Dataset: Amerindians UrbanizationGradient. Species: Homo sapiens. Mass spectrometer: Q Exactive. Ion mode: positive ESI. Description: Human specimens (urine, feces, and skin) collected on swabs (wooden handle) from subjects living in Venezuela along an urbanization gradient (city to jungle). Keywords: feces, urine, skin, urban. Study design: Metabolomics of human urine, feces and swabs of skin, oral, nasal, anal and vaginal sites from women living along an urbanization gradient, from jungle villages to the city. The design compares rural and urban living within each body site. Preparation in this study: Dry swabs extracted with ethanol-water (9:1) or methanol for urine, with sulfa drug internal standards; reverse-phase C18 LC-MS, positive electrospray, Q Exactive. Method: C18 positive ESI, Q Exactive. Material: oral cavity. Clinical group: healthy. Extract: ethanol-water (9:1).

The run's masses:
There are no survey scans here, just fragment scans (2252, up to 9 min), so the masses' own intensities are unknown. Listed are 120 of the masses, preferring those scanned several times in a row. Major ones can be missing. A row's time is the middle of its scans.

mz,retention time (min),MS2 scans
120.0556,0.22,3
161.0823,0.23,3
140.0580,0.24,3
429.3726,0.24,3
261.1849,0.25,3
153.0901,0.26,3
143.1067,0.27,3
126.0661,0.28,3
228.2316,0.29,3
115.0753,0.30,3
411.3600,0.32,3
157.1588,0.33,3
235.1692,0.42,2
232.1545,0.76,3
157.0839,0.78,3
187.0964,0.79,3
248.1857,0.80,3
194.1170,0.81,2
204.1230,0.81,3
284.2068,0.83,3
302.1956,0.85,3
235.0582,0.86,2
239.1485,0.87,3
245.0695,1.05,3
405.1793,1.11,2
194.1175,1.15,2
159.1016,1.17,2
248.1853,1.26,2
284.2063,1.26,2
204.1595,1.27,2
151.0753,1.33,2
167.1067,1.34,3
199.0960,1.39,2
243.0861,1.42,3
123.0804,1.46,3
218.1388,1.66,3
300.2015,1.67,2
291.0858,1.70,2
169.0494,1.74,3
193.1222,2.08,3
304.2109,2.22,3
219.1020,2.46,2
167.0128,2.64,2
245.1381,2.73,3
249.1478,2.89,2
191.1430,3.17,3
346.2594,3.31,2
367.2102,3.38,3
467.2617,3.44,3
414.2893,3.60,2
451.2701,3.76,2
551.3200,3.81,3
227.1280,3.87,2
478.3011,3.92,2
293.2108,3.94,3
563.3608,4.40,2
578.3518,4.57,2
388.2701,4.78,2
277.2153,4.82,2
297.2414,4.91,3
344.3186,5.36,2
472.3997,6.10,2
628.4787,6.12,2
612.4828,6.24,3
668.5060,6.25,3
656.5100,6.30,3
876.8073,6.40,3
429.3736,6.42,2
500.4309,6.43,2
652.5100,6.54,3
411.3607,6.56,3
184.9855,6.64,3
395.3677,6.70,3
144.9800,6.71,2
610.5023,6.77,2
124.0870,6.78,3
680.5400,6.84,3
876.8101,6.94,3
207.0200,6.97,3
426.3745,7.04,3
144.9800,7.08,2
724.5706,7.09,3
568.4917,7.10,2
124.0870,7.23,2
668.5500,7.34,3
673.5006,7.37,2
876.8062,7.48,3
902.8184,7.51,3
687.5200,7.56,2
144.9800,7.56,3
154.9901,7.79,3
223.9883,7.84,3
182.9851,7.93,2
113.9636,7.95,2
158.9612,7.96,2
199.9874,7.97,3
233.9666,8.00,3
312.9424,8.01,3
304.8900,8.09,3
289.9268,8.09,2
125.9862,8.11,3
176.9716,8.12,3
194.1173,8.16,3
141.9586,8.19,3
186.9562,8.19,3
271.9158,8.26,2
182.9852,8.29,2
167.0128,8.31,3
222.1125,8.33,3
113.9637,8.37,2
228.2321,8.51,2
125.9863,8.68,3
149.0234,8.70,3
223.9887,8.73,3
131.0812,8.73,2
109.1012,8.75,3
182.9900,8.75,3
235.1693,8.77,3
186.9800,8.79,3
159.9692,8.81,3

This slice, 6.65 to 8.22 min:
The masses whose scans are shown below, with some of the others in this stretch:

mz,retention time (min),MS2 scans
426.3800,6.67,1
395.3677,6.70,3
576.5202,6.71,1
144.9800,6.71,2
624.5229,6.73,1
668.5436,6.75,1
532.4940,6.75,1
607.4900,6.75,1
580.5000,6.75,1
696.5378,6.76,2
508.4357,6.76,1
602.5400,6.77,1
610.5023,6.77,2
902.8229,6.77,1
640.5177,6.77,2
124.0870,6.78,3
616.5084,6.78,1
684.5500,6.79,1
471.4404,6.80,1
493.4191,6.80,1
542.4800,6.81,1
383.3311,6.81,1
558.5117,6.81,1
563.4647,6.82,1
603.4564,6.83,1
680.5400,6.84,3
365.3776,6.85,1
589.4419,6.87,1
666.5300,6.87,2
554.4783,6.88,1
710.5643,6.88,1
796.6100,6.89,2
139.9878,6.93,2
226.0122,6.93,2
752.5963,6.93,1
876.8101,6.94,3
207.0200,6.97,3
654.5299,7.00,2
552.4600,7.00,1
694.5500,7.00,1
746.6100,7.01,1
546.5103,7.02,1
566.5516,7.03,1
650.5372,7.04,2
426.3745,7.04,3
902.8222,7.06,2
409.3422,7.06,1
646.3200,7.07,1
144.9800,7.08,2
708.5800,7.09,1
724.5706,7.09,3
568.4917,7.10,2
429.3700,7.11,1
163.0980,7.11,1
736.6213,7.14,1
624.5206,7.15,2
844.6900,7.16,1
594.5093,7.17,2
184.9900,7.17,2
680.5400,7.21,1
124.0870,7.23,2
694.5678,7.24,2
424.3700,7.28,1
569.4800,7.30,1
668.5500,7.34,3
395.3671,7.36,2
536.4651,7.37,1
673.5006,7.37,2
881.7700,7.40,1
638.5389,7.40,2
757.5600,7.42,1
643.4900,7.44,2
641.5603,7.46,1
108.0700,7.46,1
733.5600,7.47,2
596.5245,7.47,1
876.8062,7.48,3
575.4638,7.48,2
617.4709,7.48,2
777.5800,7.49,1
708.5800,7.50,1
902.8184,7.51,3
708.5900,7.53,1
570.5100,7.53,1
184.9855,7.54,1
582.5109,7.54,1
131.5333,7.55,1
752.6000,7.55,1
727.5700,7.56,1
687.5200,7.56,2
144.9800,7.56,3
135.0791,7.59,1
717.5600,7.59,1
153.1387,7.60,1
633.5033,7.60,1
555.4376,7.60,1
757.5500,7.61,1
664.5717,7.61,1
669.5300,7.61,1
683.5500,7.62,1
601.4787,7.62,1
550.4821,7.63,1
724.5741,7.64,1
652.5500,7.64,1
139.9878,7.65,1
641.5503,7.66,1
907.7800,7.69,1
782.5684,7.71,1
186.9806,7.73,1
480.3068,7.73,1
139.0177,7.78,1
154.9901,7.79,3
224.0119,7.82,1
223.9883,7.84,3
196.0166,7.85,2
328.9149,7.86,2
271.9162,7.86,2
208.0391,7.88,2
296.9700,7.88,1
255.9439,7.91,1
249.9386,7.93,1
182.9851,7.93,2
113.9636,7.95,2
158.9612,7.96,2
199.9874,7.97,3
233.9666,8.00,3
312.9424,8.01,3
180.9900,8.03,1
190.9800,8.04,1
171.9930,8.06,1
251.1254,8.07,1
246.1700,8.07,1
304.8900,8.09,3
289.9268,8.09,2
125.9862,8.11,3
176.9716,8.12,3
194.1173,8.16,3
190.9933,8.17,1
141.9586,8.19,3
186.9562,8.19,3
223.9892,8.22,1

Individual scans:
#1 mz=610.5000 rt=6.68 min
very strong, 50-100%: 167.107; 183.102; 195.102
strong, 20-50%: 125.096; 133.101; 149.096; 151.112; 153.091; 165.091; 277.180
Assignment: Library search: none. Formula candidates: C36H68NO6+, score 0.29.

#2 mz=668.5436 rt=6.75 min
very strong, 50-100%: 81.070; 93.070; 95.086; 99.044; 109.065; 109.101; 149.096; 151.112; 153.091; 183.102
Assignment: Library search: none. Formula candidates: C39H74NO7+, score 0.43. Low-mass fragments fit 109.101 C8H13+, 109.065 C7H9O+, 95.086 C7H11+, 93.070 C7H9+, 81.070 C6H9+.

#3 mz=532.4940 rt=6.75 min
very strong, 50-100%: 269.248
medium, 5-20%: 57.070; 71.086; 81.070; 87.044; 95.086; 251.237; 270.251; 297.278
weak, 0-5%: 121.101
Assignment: Tentative composition C31H66NO5+. Another ion of the same compound would help confirm this.
Peaks: 57.070 = C4H9+; 71.086 = C5H11+; 81.070 = C6H9+; 87.044 = C4H7O2+; 95.086 = C7H11+; 251.237 = C17H31O+; 269.248 = C17H33O2+

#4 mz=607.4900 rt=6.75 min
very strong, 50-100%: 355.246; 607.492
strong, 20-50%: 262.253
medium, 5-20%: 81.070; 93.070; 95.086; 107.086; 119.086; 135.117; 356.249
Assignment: Tentative composition C37H67O6+.
Peaks: 81.070 = C6H9+; 93.070 = C7H9+; 95.086 = C7H11+; 107.086 = C8H11+; 119.086 = C9H11+; 355.246 = C20H35O5+; 607.492 = C37H67O6+ (precursor)

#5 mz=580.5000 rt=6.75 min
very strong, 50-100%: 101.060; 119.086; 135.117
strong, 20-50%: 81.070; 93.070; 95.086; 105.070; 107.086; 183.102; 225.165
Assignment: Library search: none. Formula: undetermined. Low-mass fragments fit 119.086 C9H11+, 107.086 C8H11+, 105.070 C8H9+, 95.086 C7H11+, 93.070 C7H9+, 81.070 C6H9+.

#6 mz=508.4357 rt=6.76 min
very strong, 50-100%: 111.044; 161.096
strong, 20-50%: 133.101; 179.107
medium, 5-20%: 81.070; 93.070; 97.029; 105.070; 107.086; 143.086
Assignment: Ion C31H58NO4+, likely [M+NH4]+ of C31H54O4; structure open.
Peaks: 81.070 = C6H9+; 93.070 = C7H9+; 97.029 = C5H5O2+; 105.070 = C8H9+; 107.086 = C8H11+; 111.044 = C6H7O2+; 143.086 = C11H11+; 161.096 = C11H13O+; 179.107 = C11H15O2+

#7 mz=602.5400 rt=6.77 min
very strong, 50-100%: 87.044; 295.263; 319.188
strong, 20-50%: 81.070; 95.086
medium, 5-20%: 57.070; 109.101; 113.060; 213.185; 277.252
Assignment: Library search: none. Formula: undetermined. Low-mass fragments fit 109.101 C8H13+, 95.086 C7H11+, 87.044 C4H7O2+, 81.070 C6H9+, 57.070 C4H9+.

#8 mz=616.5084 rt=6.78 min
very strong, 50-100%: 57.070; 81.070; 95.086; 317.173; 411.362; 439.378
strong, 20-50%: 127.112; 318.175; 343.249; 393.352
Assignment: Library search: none. Formula: undetermined. Low-mass fragments fit 95.086 C7H11+, 81.070 C6H9+, 57.070 C4H9+.

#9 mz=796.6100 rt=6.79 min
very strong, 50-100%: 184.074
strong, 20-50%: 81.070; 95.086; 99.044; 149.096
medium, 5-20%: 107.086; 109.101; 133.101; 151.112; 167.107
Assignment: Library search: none. Formula: undetermined. Low-mass fragments fit 151.112 C10H15O+, 109.101 C8H13+, 107.086 C8H11+, 95.086 C7H11+, 81.070 C6H9+.

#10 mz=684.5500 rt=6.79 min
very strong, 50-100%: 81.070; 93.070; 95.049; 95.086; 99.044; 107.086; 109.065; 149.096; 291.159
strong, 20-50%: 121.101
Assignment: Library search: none. Formula candidates: C38H74N3O7+, score 0.09. Low-mass fragments fit 107.086 C8H11+, 95.086 C7H11+, 93.070 C7H9+, 81.070 C6H9+.

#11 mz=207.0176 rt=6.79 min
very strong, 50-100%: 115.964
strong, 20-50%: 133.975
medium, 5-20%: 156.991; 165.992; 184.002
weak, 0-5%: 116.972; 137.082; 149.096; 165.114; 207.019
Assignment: Likely inorganic or metal-containing ion.

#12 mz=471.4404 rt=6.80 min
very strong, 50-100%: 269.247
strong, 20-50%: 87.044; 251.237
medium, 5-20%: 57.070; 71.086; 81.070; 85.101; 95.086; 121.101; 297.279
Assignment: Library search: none. Formula candidates: C29H59O4+, score 0.80. Top candidate: [M+H]+ of C29H58O4. Under C29H59O4+: assigned product ions: 297.279 C19H37O2+, 269.247 C17H33O2+, 251.237 C17H31O+, 95.086 C7H11+, 87.044 C4H7O2+, 85.101 C6H13+, 81.070 C6H9+, 71.086 C5H11+, 57.070 C4H9+.

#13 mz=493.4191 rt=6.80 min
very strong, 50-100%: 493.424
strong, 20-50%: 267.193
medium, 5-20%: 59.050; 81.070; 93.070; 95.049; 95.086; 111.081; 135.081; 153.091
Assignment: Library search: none. Formula: undetermined. Low-mass fragments fit 95.086 C7H11+, 93.070 C7H9+, 81.070 C6H9+, 59.050 C3H7O+.

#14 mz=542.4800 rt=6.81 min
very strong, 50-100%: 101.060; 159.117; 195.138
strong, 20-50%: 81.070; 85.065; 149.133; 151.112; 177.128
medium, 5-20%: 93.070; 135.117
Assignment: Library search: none. Formula candidates: C32H64NO5+, score 0.54. Top candidate: [M+NH4]+ of C32H60O5. Under C32H64NO5+: fragments: 195.138 C12H19O2+, 177.128 C12H17O+, 159.117 C12H15+, 151.112 C10H15O+, 149.133 C11H17+, 101.060 C5H9O2+, 93.070 C7H9+, 85.065 C5H9O+, 81.070 C6H9+.

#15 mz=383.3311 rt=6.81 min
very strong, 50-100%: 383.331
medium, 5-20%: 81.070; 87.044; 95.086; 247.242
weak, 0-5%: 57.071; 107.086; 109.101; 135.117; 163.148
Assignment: [M+H]+ of C27H42O; a weak lead is 3,5-cholestadien-7-one, CC(C)CCCC(C)C1CCC2C3C(=O)C=C4C=CCCC4(C)C3CCC12C or something close to it.
Peaks: 57.071 = C4H9+; 81.070 = C6H9+; 95.086 = C7H11+; 107.086 = C8H11+; 109.101 = C8H13+; 163.148 = C12H19+; 247.242 = C18H31+ (loss of C9H12O); 383.331 = C27H43O+ (precursor)
Possible structures for C27H42O [M+H]+ (probability): 3,5-cholestadien-7-one, CC(C)CCCC(C)C1CCC2C3C(=O)C=C4C=CCCC4(C)C3CCC12C (0.40); CC(C)CCCC(C)C1CCC2C3=CC=C4CC(=O)CCC4(C)C3CCC21C (0.20); CC(C)CCCC(C)C1CCC2C3=CC(=O)C4CC=CCC4(C)C3CCC21C (0.06); something else (0.34)

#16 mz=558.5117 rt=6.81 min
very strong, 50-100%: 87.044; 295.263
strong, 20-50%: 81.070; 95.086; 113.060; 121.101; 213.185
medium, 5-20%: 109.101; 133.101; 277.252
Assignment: Tentative composition C33H68NO5+.
Peaks: 81.070 = C6H9+; 87.044 = C4H7O2+; 95.086 = C7H11+; 109.101 = C8H13+; 113.060 = C6H9O2+; 213.185 = C13H25O2+; 277.252 = C19H33O+; 295.263 = C19H35O2+

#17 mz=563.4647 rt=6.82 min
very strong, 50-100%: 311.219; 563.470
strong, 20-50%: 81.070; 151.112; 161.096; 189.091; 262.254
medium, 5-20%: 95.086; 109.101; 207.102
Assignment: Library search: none. Formula candidates: C30H63N2O7+, score 0.21; C33H64NaO5+, score 0.09. Low-mass fragments fit 109.101 C8H13+, 95.086 C7H11+, 81.070 C6H9+.

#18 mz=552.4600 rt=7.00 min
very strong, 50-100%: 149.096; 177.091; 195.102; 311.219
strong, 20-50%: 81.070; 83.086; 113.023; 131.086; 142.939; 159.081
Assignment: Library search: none. Formula candidates: C33H62NO5+, score 0.27. Low-mass fragments fit 131.086 C10H11+, 113.023 C5H5O3+, 83.086 C6H11+, 81.070 C6H9+.

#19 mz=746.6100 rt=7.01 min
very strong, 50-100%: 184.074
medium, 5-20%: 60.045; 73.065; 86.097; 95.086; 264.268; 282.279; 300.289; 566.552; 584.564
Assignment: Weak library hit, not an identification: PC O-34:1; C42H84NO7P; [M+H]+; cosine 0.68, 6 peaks. Formula candidates: C42H85NO7P+, score 0.19; C49H80NO4+, score 0.15. Low-mass fragments fit 95.086 C7H11+, 86.097 C5H12N+, 73.065 C4H9O+, 60.045 C2H6NO+.

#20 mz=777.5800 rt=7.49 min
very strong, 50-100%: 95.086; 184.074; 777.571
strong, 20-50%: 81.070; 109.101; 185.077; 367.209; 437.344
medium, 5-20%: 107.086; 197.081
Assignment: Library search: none. Formula: undetermined. Low-mass fragments fit 109.101 C8H13+, 107.086 C8H11+, 95.086 C7H11+, 81.070 C6H9+.

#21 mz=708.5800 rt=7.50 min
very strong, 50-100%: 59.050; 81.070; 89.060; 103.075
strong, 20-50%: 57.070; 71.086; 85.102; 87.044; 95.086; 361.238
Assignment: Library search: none. Formula: undetermined. Low-mass fragments fit 95.086 C7H11+, 89.060 C4H9O2+, 87.044 C4H7O2+, 85.102 C6H13+, 81.070 C6H9+, 71.086 C5H11+, 59.050 C3H7O+, 57.070 C4H9+.

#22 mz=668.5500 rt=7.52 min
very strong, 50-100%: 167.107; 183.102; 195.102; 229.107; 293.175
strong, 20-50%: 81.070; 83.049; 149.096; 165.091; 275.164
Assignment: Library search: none. Formula: undetermined. Low-mass fragments fit 81.070 C6H9+.

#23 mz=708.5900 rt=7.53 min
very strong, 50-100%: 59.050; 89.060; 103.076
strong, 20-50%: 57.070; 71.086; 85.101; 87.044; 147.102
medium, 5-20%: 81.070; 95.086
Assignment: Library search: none. Formula: undetermined. Low-mass fragments fit 95.086 C7H11+, 89.060 C4H9O2+, 87.044 C4H7O2+, 85.101 C6H13+, 81.070 C6H9+, 71.086 C5H11+, 59.050 C3H7O+, 57.070 C4H9+.

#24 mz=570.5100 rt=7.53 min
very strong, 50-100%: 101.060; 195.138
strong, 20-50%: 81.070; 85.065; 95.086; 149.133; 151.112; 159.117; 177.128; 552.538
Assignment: Tentative composition C34H68NO5+. A better scan would help confirm this.
Peaks: 81.070 = C6H9+; 85.065 = C5H9O+; 95.086 = C7H11+; 101.060 = C5H9O2+; 149.133 = C11H17+; 151.112 = C10H15O+; 159.117 = C12H15+; 177.128 = C12H17O+; 195.138 = C12H19O2+

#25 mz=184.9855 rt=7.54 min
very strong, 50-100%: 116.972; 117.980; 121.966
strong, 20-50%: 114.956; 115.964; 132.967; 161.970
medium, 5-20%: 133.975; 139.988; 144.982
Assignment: Likely inorganic or metal-containing ion.

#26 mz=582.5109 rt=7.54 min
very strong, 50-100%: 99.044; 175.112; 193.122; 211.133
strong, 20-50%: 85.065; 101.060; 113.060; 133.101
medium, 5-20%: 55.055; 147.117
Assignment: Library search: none. Formula candidates: C35H68NO5+, score 0.50. Top candidate: [M+NH4]+ of C35H64O5. Under C35H68NO5+: fragments: 211.133 C12H19O3+, 193.122 C12H17O2+, 175.112 C12H15O+, 147.117 C11H15+, 113.060 C6H9O2+, 101.060 C5H9O2+, 99.044 C5H7O2+, 85.065 C5H9O+, 55.055 C4H7+.

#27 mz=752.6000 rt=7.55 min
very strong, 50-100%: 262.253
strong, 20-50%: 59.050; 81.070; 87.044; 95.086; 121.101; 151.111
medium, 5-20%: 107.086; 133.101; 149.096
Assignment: Tentative composition C44H82NO8+. Another ion of the same compound would help confirm this.
Peaks: 59.050 = C3H7O+; 81.070 = C6H9+; 87.044 = C4H7O2+; 95.086 = C7H11+; 107.086 = C8H11+; 151.111 = C10H15O+; 262.253 = C18H32N+

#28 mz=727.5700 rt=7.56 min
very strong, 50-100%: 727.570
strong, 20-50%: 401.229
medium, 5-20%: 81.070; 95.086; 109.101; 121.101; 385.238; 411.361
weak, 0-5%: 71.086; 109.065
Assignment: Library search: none. Formula: undetermined. Low-mass fragments fit 109.101 C8H13+, 95.086 C7H11+, 81.070 C6H9+, 71.086 C5H11+.

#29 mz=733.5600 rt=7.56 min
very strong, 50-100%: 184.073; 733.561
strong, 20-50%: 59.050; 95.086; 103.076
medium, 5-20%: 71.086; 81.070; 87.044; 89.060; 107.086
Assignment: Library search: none. Formula: undetermined. Low-mass fragments fit 107.086 C8H11+, 95.086 C7H11+, 89.060 C4H9O2+, 87.044 C4H7O2+, 81.070 C6H9+, 71.086 C5H11+, 59.050 C3H7O+.

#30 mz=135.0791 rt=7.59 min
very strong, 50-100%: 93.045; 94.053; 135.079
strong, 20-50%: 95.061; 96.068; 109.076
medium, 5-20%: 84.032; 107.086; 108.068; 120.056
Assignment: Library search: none. Formula: undetermined. Precursor loses HCN to 108.068, CO to 107.086. Low-mass fragments fit 107.086 C8H11+, 95.061 C5H7N2+, 93.045 C5H5N2+.

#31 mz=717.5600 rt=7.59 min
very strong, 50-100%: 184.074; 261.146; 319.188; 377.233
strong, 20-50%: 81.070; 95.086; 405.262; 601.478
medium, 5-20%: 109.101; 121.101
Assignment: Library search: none. Formula: undetermined. Low-mass fragments fit 109.101 C8H13+, 95.086 C7H11+, 81.070 C6H9+.

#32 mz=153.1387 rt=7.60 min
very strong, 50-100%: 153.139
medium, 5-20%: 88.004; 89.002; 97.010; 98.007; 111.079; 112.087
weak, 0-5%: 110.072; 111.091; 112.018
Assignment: Composition C9H17N2+; not identified further. A better scan would help confirm this.

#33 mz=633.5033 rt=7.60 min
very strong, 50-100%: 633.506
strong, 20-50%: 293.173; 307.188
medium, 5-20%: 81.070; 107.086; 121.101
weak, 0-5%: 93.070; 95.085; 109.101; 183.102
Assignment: Tentative composition C37H70NaO6+.
Peaks: 81.070 = C6H9+; 93.070 = C7H9+; 95.085 = C7H11+; 107.086 = C8H11+; 109.101 = C8H13+; 183.102 = C10H15O3+; 293.173 = C15H26NaO4+; 307.188 = C16H28NaO4+; 633.506 = C37H70NaO6+ (precursor)

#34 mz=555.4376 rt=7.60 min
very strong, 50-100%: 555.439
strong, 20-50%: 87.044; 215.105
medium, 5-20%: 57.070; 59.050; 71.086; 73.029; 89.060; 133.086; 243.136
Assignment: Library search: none. Formula: undetermined. Low-mass fragments fit 89.060 C4H9O2+, 87.044 C4H7O2+, 73.029 C3H5O2+, 71.086 C5H11+, 59.050 C3H7O+, 57.070 C4H9+.

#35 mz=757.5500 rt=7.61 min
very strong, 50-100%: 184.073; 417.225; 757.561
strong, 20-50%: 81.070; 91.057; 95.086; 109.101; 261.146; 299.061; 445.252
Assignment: Tentative composition C41H78N2O8P+. A better scan would help confirm this.
Peaks: 81.070 = C6H9+; 95.086 = C7H11+; 109.101 = C8H13+; 184.073 = C5H15NO4P+; 261.146 = C11H21N2O5+

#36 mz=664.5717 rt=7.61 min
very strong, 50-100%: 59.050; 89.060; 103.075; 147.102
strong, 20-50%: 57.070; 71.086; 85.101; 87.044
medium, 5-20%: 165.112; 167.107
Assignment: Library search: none. Formula candidates: C37H78NO8+, score 0.52. Under C37H78NO8+: assigned product ions: 167.107 C10H15O2+, 165.112 C7H17O4+, 147.102 C7H15O3+, 103.075 C5H11O2+, 87.044 C4H7O2+, 85.101 C6H13+, 71.086 C5H11+, 59.050 C3H7O+, 57.070 C4H9+.

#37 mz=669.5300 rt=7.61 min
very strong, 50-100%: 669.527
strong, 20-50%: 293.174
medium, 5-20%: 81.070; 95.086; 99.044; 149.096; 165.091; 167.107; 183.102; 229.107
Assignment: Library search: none. Formula candidates: C39H73O8+, score 0.61. Top candidate: [M+H]+ of C39H72O8. Under C39H73O8+: assigned product ions: 293.174 C17H25O4+, 229.107 C11H17O5+, 183.102 C10H15O3+, 167.107 C10H15O2+, 165.091 C10H13O2+, 99.044 C5H7O2+, 95.086 C7H11+, 81.070 C6H9+.

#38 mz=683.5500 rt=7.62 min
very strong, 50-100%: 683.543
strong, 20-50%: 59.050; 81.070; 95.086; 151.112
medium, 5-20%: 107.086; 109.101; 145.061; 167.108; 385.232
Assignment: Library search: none. Formula: undetermined. Low-mass fragments fit 167.108 C10H15O2+, 145.061 C5H9N2O3+, 109.101 C8H13+, 107.086 C8H11+, 95.086 C7H11+, 81.070 C6H9+, 59.050 C3H7O+.

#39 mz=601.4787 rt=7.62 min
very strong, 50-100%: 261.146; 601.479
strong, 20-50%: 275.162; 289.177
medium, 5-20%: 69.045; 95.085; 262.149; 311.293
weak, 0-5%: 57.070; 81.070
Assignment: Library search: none. Formula candidates: C33H65N2O7+, score 0.35. Low-mass fragments fit 95.085 C7H11+, 69.045 C3H5N2+.

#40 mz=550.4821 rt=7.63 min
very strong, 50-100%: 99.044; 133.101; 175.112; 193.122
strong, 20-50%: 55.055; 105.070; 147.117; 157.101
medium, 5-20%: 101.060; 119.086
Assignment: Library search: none. Formula candidates: C34H64NO4+, score 0.79. Under C34H64NO4+: assigned ions: 193.122 C12H17O2+, 175.112 C12H15O+, 157.101 C12H13+, 147.117 C11H15+, 119.086 C9H11+, 105.070 C8H9+, 101.060 C5H9O2+, 99.044 C5H7O2+, 55.055 C4H7+.

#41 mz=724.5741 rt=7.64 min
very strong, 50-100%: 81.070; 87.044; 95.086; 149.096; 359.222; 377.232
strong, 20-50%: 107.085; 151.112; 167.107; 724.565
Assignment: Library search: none. Formula candidates: C42H78NO8+, score 0.51. Top candidate: [M+H]+ of C42H77NO8. Under C42H78NO8+: peaks explained: 377.232 C22H33O5+, 359.222 C22H31O4+, 167.107 C10H15O2+, 151.112 C10H15O+, 107.085 C8H11+, 95.086 C7H11+, 87.044 C4H7O2+, 81.070 C6H9+.

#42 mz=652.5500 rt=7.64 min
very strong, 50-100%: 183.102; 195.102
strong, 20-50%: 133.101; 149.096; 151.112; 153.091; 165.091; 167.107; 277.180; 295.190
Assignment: Tentative composition C39H74NO6+.
Peaks: 151.112 = C10H15O+; 153.091 = C9H13O2+; 165.091 = C10H13O2+; 167.107 = C10H15O2+; 183.102 = C10H15O3+; 195.102 = C11H15O3+; 277.180 = C17H25O3+; 295.190 = C17H27O4+

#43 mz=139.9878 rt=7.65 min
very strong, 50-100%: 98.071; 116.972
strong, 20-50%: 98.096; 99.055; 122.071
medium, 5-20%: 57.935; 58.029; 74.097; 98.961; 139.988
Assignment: Likely inorganic or metal-containing ion. A better scan would help confirm this.

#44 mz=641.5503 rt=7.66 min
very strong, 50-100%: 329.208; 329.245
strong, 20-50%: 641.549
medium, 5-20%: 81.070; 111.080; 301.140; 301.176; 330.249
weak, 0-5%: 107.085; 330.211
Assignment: Tentative composition C42H73O4+. Another ion of the same compound would help confirm this.

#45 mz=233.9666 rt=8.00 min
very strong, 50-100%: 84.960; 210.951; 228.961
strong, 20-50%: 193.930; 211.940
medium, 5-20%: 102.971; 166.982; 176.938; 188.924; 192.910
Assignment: Likely inorganic or metal-containing ion.

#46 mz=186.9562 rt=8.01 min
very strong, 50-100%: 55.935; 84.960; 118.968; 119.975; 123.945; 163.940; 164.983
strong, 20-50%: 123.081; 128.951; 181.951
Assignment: Likely inorganic or metal-containing ion. A better scan would help confirm this.

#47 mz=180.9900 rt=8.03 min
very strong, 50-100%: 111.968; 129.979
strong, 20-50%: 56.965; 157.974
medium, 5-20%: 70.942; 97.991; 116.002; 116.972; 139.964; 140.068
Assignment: Likely inorganic or metal-containing ion.

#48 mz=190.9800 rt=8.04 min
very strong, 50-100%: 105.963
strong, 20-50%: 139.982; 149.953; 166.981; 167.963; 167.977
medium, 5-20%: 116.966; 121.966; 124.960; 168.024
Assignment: Likely inorganic or metal-containing ion.

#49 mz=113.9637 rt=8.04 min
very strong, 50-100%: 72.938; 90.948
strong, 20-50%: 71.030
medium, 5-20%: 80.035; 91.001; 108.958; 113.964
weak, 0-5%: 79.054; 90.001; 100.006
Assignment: Likely iron adduct ion: FeC2H4NO+.

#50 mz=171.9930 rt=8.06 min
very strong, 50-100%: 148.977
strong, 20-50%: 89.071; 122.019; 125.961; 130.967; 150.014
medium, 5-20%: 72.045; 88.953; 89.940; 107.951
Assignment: Likely inorganic or metal-containing ion. A better scan would help confirm this.

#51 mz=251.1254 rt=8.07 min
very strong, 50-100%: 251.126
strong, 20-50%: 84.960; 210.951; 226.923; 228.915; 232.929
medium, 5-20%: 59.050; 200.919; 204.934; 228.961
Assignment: Likely inorganic or metal-containing ion.

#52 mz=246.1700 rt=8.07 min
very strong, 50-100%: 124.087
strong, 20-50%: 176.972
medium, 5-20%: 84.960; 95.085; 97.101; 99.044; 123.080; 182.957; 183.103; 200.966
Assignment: Tentative composition C12H24NO4+. A better scan would help confirm this.

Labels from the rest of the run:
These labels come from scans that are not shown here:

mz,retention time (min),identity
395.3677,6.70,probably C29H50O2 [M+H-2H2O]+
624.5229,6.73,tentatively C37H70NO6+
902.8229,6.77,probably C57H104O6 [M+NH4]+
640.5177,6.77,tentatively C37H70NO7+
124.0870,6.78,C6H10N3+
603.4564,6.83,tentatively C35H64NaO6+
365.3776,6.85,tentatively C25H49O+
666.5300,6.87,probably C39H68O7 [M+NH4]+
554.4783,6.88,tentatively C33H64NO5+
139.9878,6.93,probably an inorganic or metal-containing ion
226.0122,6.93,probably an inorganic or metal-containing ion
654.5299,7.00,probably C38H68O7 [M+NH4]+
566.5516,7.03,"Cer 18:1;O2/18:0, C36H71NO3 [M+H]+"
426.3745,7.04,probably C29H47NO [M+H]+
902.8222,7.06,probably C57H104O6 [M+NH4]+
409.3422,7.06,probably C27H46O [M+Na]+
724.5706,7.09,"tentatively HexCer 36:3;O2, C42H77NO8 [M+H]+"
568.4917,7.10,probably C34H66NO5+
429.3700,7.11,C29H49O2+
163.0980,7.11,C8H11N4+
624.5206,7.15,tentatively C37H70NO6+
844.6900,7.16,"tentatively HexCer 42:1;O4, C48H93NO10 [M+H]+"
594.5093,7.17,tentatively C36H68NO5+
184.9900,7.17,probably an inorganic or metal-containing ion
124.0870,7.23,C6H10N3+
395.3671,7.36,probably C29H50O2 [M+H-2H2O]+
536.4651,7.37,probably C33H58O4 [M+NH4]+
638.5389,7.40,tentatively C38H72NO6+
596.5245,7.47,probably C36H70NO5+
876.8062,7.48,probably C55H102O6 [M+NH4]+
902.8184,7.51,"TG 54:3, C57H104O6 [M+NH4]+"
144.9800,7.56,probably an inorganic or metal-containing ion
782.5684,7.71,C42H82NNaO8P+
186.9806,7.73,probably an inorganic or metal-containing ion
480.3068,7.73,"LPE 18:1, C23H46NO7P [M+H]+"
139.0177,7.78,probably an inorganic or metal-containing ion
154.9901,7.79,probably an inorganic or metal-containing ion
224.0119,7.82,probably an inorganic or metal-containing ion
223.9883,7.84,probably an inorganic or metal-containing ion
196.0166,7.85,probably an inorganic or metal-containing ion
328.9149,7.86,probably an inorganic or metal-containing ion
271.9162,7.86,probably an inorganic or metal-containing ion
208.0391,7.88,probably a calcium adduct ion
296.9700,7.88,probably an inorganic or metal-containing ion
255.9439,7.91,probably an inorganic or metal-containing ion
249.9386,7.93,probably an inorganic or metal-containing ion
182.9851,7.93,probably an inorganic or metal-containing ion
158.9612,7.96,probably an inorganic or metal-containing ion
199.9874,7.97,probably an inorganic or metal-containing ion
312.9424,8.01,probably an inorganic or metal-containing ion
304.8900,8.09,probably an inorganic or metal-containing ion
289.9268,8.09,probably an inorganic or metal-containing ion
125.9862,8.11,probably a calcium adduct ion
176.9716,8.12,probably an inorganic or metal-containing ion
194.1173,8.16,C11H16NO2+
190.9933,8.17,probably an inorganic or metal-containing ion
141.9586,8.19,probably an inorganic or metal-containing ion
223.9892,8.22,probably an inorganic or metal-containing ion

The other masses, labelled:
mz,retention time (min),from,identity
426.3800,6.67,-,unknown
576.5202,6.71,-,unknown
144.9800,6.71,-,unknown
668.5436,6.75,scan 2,unknown
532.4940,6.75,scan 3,tentatively C31H66NO5+
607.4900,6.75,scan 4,tentatively C37H67O6+
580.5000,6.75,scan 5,unknown
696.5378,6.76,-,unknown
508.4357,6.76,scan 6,probably C31H54O4 [M+NH4]+
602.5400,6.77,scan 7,unknown
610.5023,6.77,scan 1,unknown
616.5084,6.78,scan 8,unknown
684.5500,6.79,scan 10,unknown
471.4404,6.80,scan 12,unknown
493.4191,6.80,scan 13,unknown
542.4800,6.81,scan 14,unknown
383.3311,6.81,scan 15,"tentatively 3,5-cholestadien-7-one or an isomer, C27H42O [M+H]+"
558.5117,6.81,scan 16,tentatively C33H68NO5+
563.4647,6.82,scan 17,unknown
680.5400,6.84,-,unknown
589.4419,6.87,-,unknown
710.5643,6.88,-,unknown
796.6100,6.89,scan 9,unknown
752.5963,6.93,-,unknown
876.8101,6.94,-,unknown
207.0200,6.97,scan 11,probably an inorganic or metal-containing ion
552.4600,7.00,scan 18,unknown
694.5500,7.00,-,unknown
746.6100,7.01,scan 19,unknown
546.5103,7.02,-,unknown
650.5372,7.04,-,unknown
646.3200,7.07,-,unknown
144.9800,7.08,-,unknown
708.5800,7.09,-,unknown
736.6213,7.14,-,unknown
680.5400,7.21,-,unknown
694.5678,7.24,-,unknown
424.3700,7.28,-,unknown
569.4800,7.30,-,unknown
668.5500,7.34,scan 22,unknown
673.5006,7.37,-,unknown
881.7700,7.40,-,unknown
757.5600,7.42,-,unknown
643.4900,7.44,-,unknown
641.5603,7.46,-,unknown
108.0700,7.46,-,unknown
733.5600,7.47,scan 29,unknown
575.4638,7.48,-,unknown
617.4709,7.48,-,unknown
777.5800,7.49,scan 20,unknown
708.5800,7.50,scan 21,unknown
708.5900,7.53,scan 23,unknown
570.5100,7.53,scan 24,tentatively C34H68NO5+
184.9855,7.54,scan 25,probably an inorganic or metal-containing ion
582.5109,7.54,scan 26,unknown
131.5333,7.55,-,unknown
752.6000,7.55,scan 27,tentatively C44H82NO8+
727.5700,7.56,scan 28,unknown
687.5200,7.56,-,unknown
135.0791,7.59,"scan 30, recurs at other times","unknown (perhaps background, or a peak's tail)"
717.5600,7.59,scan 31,unknown
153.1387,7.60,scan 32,probably C9H17N2+
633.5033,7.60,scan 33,tentatively C37H70NaO6+
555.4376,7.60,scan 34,unknown
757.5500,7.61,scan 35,tentatively C41H78N2O8P+
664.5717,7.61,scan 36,unknown
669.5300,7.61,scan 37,unknown
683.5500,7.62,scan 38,unknown
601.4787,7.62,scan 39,unknown
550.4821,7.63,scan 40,unknown
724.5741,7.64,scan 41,unknown
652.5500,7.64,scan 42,tentatively C39H74NO6+
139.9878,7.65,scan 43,probably an inorganic or metal-containing ion
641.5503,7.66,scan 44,tentatively C42H73O4+
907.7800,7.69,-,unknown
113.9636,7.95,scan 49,probably an iron adduct ion
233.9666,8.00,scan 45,probably an inorganic or metal-containing ion
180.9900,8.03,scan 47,probably an inorganic or metal-containing ion
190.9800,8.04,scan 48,probably an inorganic or metal-containing ion
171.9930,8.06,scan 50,probably an inorganic or metal-containing ion
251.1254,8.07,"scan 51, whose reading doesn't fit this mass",unknown
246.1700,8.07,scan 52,tentatively C12H24NO4+
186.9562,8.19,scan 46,probably an inorganic or metal-containing ion